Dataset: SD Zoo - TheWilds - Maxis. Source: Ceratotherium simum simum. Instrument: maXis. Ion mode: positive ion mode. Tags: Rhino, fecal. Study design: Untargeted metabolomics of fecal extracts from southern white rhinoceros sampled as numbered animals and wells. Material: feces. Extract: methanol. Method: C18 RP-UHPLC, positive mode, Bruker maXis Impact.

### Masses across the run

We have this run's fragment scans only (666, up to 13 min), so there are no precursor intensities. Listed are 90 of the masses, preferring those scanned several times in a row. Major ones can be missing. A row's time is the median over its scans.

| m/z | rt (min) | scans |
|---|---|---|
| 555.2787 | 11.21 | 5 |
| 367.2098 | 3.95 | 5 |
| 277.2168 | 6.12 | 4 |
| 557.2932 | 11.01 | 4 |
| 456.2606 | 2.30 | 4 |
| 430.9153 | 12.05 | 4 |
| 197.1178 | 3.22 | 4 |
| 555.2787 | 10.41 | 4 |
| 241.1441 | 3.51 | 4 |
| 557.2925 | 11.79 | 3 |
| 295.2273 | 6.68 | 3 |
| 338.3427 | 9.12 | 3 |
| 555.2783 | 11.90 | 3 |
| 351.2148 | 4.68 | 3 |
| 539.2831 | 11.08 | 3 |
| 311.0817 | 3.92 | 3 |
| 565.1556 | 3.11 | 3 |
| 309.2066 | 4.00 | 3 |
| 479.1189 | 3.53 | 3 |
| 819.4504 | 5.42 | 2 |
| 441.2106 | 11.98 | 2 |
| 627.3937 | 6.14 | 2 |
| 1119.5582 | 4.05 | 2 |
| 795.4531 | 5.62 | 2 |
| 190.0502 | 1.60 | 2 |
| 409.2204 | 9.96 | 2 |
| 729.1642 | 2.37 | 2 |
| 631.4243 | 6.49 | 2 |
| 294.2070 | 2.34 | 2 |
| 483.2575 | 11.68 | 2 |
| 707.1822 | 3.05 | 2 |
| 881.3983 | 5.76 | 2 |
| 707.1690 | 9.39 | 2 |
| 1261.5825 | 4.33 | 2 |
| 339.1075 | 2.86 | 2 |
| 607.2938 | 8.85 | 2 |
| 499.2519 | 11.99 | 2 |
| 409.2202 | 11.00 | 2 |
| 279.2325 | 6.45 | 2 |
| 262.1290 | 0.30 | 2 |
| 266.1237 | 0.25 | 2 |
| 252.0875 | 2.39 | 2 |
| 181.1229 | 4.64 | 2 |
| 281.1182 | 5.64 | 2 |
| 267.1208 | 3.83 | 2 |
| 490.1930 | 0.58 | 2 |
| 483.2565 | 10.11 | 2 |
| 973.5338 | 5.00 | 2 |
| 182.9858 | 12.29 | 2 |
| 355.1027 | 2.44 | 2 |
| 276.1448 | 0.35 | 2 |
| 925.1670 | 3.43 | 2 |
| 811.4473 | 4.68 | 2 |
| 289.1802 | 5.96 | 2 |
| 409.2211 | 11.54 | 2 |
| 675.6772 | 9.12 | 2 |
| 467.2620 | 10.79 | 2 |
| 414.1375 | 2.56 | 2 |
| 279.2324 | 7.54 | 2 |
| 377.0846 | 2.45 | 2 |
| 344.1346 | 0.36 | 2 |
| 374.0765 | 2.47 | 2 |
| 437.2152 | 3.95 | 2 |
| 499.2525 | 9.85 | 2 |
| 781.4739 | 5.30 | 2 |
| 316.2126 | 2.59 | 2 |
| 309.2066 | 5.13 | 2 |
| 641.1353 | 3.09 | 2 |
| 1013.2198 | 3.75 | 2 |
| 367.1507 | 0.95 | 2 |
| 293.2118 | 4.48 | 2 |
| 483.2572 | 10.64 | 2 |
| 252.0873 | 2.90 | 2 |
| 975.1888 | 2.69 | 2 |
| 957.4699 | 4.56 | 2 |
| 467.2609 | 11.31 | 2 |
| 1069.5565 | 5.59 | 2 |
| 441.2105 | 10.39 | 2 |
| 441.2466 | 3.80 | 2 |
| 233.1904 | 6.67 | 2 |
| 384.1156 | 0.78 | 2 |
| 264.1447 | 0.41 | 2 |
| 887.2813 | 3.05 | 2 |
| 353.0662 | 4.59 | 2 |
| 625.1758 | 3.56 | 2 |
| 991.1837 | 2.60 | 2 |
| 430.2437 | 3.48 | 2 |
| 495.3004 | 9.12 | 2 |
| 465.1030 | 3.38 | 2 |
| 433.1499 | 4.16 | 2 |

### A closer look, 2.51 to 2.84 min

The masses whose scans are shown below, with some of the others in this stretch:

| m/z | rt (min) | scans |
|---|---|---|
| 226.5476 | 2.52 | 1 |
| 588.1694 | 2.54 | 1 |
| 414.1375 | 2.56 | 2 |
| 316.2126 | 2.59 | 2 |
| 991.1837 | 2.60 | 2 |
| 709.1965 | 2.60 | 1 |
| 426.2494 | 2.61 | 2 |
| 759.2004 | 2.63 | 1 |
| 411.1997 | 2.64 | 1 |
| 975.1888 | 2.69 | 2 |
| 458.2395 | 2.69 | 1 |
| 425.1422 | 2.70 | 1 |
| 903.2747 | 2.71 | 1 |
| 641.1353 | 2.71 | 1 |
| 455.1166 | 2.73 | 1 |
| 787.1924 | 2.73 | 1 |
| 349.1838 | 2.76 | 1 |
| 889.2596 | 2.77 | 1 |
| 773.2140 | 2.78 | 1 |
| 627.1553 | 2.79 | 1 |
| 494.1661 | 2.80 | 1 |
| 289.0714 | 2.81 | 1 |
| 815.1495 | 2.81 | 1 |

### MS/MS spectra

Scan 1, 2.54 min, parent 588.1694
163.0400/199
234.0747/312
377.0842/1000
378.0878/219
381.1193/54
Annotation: Ranked ion formulas (unconfirmed): C24H34N3O10S2+ 0.12.

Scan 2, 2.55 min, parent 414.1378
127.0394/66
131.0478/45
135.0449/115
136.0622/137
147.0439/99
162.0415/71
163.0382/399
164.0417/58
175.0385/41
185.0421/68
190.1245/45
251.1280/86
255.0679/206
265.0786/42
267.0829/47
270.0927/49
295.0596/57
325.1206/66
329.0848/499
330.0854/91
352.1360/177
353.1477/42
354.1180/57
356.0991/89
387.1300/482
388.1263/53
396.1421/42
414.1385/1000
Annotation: Best ion formula, uncertain: C16H25NNaO10+. Another ion of the same compound would help confirm this. Estimated probability 0.73.
Annotated peaks: 127.0394 = C6H7O3+; 131.0478 = C7H8NaO+; 135.0449 = C8H7O2+; 162.0415 = C5H8NO5+; 163.0382 = C7H8NaO3+; 175.0385 = C8H8NaO3+; 190.1245 = C12H16NO+; 251.1280 = C12H20NaO4+; 255.0679 = C15H11O4+; 329.0848 = C12H18NaO9+ (C4H7NO lost); 354.1180 = C14H21NNaO8+ (C2H4O2 lost); 387.1300 = C15H24NaO10+ (HCN lost); 414.1385 = precursor

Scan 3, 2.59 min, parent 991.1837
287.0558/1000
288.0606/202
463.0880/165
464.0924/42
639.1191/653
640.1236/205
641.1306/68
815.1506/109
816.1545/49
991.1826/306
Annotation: Likely formula C39H42O30 ([M+H]+, ion C39H43O30+).

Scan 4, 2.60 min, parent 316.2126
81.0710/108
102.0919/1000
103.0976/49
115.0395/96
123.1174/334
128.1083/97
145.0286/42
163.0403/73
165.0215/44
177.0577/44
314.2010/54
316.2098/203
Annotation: Likely formula C16H29NO5 ([M+H]+, ion C16H30NO5+). Estimated probability 0.89.
Chance of each structure for C16H29NO5 [M+H]+: COC(=O)CCC(=O)OCCN1C(C)(C)CC(O)CC1(C)C, p=11%; CC1(C)CC(OC(=O)CCCC(=O)O)CC(C)(C)N1CCO (in silico), p=3%; COC(=O)CCC(=O)OC1CC(C)(C)N(CCO)C(C)(C)C1 (in silico), p=3%; not listed, p=83%
Annotated peaks: 81.0710 = C6H9+; 102.0919 = C5H12NO+; 115.0395 = C5H7O3+; 123.1174 = C9H15+; 128.1083 = C7H14NO+; 145.0286 = C9H5O2+; 163.0403 = C9H7O3+

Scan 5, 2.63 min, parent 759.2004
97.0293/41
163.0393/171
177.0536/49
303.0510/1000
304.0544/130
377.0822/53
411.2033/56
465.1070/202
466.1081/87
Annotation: Likely formula C32H38O21 ([M+H]+, ion C32H39O21+). Estimated probability 0.95.
Chance of each structure for C32H38O21 [M+H]+: O=c1c(OC2OC(CO)C(O)C(O)C2OC2OCC(O)C(OC3OC(CO)C(O)C(O)C3O)C2O)c(-c2ccc(O)c(O)c2)oc2cc(O)cc(O)c12, p=7%; O=c1c(OC2OC(CO)C(O)C(O)C2OC2OCC(O)C(O)C2O)c(-c2ccc(O)c(O)c2)oc2cc(OC3OC(CO)C(O)C(O)C3O)cc(O)c12, p=4%; not listed, p=89%
Annotated peaks: 97.0293 = C5H5O2+; 163.0393 = C9H7O3+; 303.0510 = C15H11O7+; 377.0822 = C25H13O4+; 411.2033 = C21H31O8+; 465.1070 = C21H21O12+

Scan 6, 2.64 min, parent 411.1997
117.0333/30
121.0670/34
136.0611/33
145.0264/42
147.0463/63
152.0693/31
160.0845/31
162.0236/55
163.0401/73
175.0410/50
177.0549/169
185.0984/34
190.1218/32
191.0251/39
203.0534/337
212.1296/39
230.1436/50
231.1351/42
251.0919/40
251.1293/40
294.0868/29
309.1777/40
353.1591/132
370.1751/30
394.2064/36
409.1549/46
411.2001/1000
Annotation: Best ion formula, uncertain: C19H32NaO8+. Estimated probability 0.80.
Chance of each structure for C19H32O8 [M+Na]+: Dihydroroseoside, CC(C=CC1(O)C(C)CC(=O)CC1(C)C)OC1OC(CO)C(O)C(O)C1O, p=15%; Rehmaionoside C, CC(=O)C=CC1(O)C(C)(C)CCCC1(C)OC1OC(CO)C(O)C(O)C1O, p=6%; not listed, p=79%
Annotated peaks: 117.0333 = C8H5O+; 145.0264 = C7H6NaO2+; 163.0401 = C9H7O3+; 175.0410 = C10H7O3+; 177.0549 = C10H9O3+; 203.0534 = C6H12NaO6+; 251.1293 = C14H19O4+; 353.1591 = C16H26NaO7+ (C3H6O lost); 411.2001 = precursor

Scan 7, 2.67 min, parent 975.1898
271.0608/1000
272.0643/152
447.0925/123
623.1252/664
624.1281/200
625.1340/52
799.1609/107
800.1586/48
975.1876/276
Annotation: Likely formula C39H42O29 ([M+H]+, ion C39H43O29+). Estimated probability 0.92.
Annotated peaks: 271.0608 = C15H11O5+; 623.1252 = C27H27O17+; 799.1609 = C33H35O23+; 975.1876 = precursor

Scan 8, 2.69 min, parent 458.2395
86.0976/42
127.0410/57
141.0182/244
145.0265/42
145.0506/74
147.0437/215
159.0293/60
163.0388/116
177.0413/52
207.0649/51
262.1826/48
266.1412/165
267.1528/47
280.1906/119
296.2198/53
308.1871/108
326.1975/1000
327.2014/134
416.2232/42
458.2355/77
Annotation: Best ion formula, uncertain: C22H36NO9+. Estimated probability 0.56.
Annotated peaks: 86.0976 = C5H12N+; 141.0182 = C6H5O4+; 145.0506 = C6H9O4+; 159.0293 = C6H7O5+; 177.0413 = C6H9O6+; 262.1826 = C16H24NO2+; 266.1412 = C14H20NO4+; 308.1871 = C17H26NO4+; 326.1975 = C17H28NO5+

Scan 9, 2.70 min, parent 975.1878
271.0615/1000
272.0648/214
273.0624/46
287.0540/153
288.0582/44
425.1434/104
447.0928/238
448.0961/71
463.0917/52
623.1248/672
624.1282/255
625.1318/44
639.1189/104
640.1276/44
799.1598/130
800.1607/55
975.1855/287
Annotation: Likely formula C39H42O29 ([M+H]+, ion C39H43O29+). Estimated probability 0.92.
Annotated peaks: 271.0615 = C15H11O5+; 273.0624 = C11H13O8+; 447.0928 = C21H19O11+; 463.0917 = C21H19O12+; 623.1248 = C27H27O17+; 799.1598 = C33H35O23+; 975.1855 = precursor

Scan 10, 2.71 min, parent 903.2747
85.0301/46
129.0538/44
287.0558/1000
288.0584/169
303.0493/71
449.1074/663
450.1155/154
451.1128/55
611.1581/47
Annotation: Level 2: C39H50O24 | [M+H]+ | CC1OC(OCC2OC(Oc3c(-c4ccc(O)cc4)oc4cc(OC5OC(CO)C(O)C(O)C5OC5OC(C)C(O)C(O)C5O)cc(O)c4c3=O)C(O)C(O)C2O)C(O)C(O)C1O Stereochemistry is not determined.
Annotated peaks: 287.0558 = C15H11O6+

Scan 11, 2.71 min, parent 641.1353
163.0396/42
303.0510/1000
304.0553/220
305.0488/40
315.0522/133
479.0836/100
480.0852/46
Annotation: Tentatively Quercetin 3-glucuronide-7-glucoside, O=C(O)C1OC(Oc2c(-c3ccc(O)c(O)c3)oc3cc(OC4OC(CO)C(O)C(O)C4O)cc(O)c3c2=O)C(O)C(O)C1O or a related isomer (C27H28O18, [M+H]+). Estimated probability 0.52. Class: Flavonoids.
Annotated peaks: 163.0396 = C9H7O3+; 303.0510 = C15H11O7+; 315.0522 = C16H11O7+; 479.0836 = C21H19O13+

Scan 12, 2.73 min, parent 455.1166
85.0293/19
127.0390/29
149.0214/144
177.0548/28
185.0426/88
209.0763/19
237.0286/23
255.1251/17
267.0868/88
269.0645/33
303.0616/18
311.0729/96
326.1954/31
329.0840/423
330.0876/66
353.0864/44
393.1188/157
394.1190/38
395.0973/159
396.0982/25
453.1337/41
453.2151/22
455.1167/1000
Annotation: Tentatively Licoagroside B, Cc1occc(=O)c1OC1OC(COC(=O)CC(C)(O)CC(=O)O)C(O)C(O)C1O or a related isomer (C18H24O12, [M+Na]+). Estimated probability 0.70. Class: Saccharolipids.
Annotated peaks: 85.0293 = C4H5O2+; 127.0390 = C6H7O3+; 149.0214 = C6H6NaO3+; 177.0548 = C10H9O3+; 185.0426 = C6H10NaO5+; 255.1251 = C13H19O5+; 267.0868 = C13H15O6+; 269.0645 = C10H14NaO7+; 353.0864 = C14H18NaO9+; 393.1188 = C17H22NaO9+ (CH2O3 lost); 395.0973 = C16H20NaO10+ (C2H4O2 lost); 455.1167 = precursor

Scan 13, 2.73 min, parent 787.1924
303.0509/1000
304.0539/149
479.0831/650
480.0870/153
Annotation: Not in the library, but it fragments like quercetin-3-O-glc-1-3-rham-1-6-glucoside (CC1OC(OCC2OC(Oc3c(-c4ccc(O)c(O)c4)oc4cc(O)cc(O)c4c3=O)C(O)C(O)C2O)C(O)C(OC2OC(CO)C(O)C(O)C2O)C1O) offset by +13.9793 = +O -H2. So [M+H]+ of C33H38O22. Suggests CH2 oxidized to a carbonyl.
Annotated peaks: 303.0509 = C15H11O7+; 479.0831 = C21H19O13+

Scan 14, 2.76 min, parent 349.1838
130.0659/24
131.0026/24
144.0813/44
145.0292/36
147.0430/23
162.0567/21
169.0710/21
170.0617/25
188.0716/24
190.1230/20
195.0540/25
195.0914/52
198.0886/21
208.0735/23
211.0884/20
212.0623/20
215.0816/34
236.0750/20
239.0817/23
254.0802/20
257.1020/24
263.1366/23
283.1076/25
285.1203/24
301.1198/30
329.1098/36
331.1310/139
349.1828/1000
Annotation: Fragments with one fitting formula: 144.0813 C10H10N+, 130.0659 C9H8N+. Possible markers: 130.0659 (indole methylene).

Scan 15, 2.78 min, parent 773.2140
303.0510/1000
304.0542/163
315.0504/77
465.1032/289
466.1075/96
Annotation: Tentatively CC1OC(OCC2OC(Oc3cc(O)c4c(=O)c(OC5OC(CO)C(O)C(O)C5O)c(-c5ccc(O)c(O)c5)oc4c3)C(O)C(O)C2O)C(O)C(O)C1O or a related isomer (C33H40O21, [M+H]+). Estimated probability 0.53.
Annotated peaks: 303.0510 = C15H11O7+; 315.0504 = C16H11O7+; 465.1032 = C21H21O12+

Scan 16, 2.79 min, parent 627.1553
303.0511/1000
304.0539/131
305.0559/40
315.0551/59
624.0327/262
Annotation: The ion is C27H31O17+. Estimated probability 0.99.
Chance of each structure: Delphinidin 3,5-diglucoside, OCC1OC(Oc2cc3c(OC4OC(CO)C(O)C(O)C4O)cc(O)cc3[o+]c2-c2cc(O)c(O)c(O)c2)C(O)C(O)C1O as [M]+, p=18%; q-Gal-glu, O=c1c(OC2OC(CO)C(O)C(O)C2O)c(-c2ccc(O)c(O)c2)oc2cc(OC3OC(CO)C(O)C(O)C3O)cc(O)c12 as [M+H]+, p=8%; not listed, p=74%
Annotated peaks: 303.0511 = C15H11O7+

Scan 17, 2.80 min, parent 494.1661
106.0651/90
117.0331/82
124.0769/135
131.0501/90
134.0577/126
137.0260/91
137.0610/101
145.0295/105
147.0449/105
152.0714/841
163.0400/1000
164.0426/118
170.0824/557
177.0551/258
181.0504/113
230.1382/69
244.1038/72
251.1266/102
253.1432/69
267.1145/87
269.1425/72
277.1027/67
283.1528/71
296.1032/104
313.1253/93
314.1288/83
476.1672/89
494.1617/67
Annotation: Fragments with one fitting formula: 170.0824 C8H12NO3+, 152.0714 C8H10NO2+, 137.0610 C8H9O2+, 124.0769 C7H10NO+, 106.0651 C7H8N+.

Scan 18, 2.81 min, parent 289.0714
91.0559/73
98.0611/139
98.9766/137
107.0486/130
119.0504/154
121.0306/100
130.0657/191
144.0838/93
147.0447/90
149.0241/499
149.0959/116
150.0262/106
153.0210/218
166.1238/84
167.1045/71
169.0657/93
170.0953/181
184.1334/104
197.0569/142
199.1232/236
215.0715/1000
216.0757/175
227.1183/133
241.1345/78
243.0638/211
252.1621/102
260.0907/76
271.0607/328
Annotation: The ion is C15H13O6+. This scan alone may not settle the call.

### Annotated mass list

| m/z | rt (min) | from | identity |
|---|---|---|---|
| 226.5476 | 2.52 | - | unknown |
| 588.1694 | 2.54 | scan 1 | unknown |
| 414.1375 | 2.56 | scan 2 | tentatively C16H25NNaO10+ |
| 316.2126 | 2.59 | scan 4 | probably C16H29NO5 [M+H]+ |
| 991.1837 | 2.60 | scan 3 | probably C39H42O30 [M+H]+ |
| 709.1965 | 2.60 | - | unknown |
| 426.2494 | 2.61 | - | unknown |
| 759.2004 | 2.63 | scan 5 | probably C32H38O21 [M+H]+ |
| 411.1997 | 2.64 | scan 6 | tentatively C19H32NaO8+ |
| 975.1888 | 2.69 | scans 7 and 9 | probably C39H42O29 [M+H]+ |
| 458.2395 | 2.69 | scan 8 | tentatively C22H36NO9+ |
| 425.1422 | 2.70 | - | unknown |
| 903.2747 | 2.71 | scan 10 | putatively CC1OC(OCC2OC(Oc3c(-c4ccc(O)cc4)oc4cc(OC5OC(CO)C(O)C(O)C5OC5OC(C)C(O)C(O)C5O)cc(O)c4c3=O)C(O)C(O)C2O)C(O)C(O)C1O or an isomer, C39H50O24 [M+H]+ |
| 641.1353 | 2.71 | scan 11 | tentatively Quercetin 3-glucuronide-7-glucoside or an isomer, C27H28O18 [M+H]+ |
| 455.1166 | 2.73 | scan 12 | tentatively Licoagroside B or an isomer, C18H24O12 [M+Na]+ |
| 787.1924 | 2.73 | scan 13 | probably C33H38O22 [M+H]+ |
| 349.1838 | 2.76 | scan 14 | unknown |
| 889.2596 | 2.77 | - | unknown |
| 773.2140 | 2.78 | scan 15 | tentatively CC1OC(OCC2OC(Oc3cc(O)c4c(=O)c(OC5OC(CO)C(O)C(O)C5O)c(-c5ccc(O)c(O)c5)oc4c3)C(O)C(O)C2O)C(O)C(O)C1O or an isomer, C33H40O21 [M+H]+ |
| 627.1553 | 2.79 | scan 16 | C27H31O17+ |
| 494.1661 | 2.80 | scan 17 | unknown |
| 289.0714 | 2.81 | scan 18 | probably C15H13O6+ |
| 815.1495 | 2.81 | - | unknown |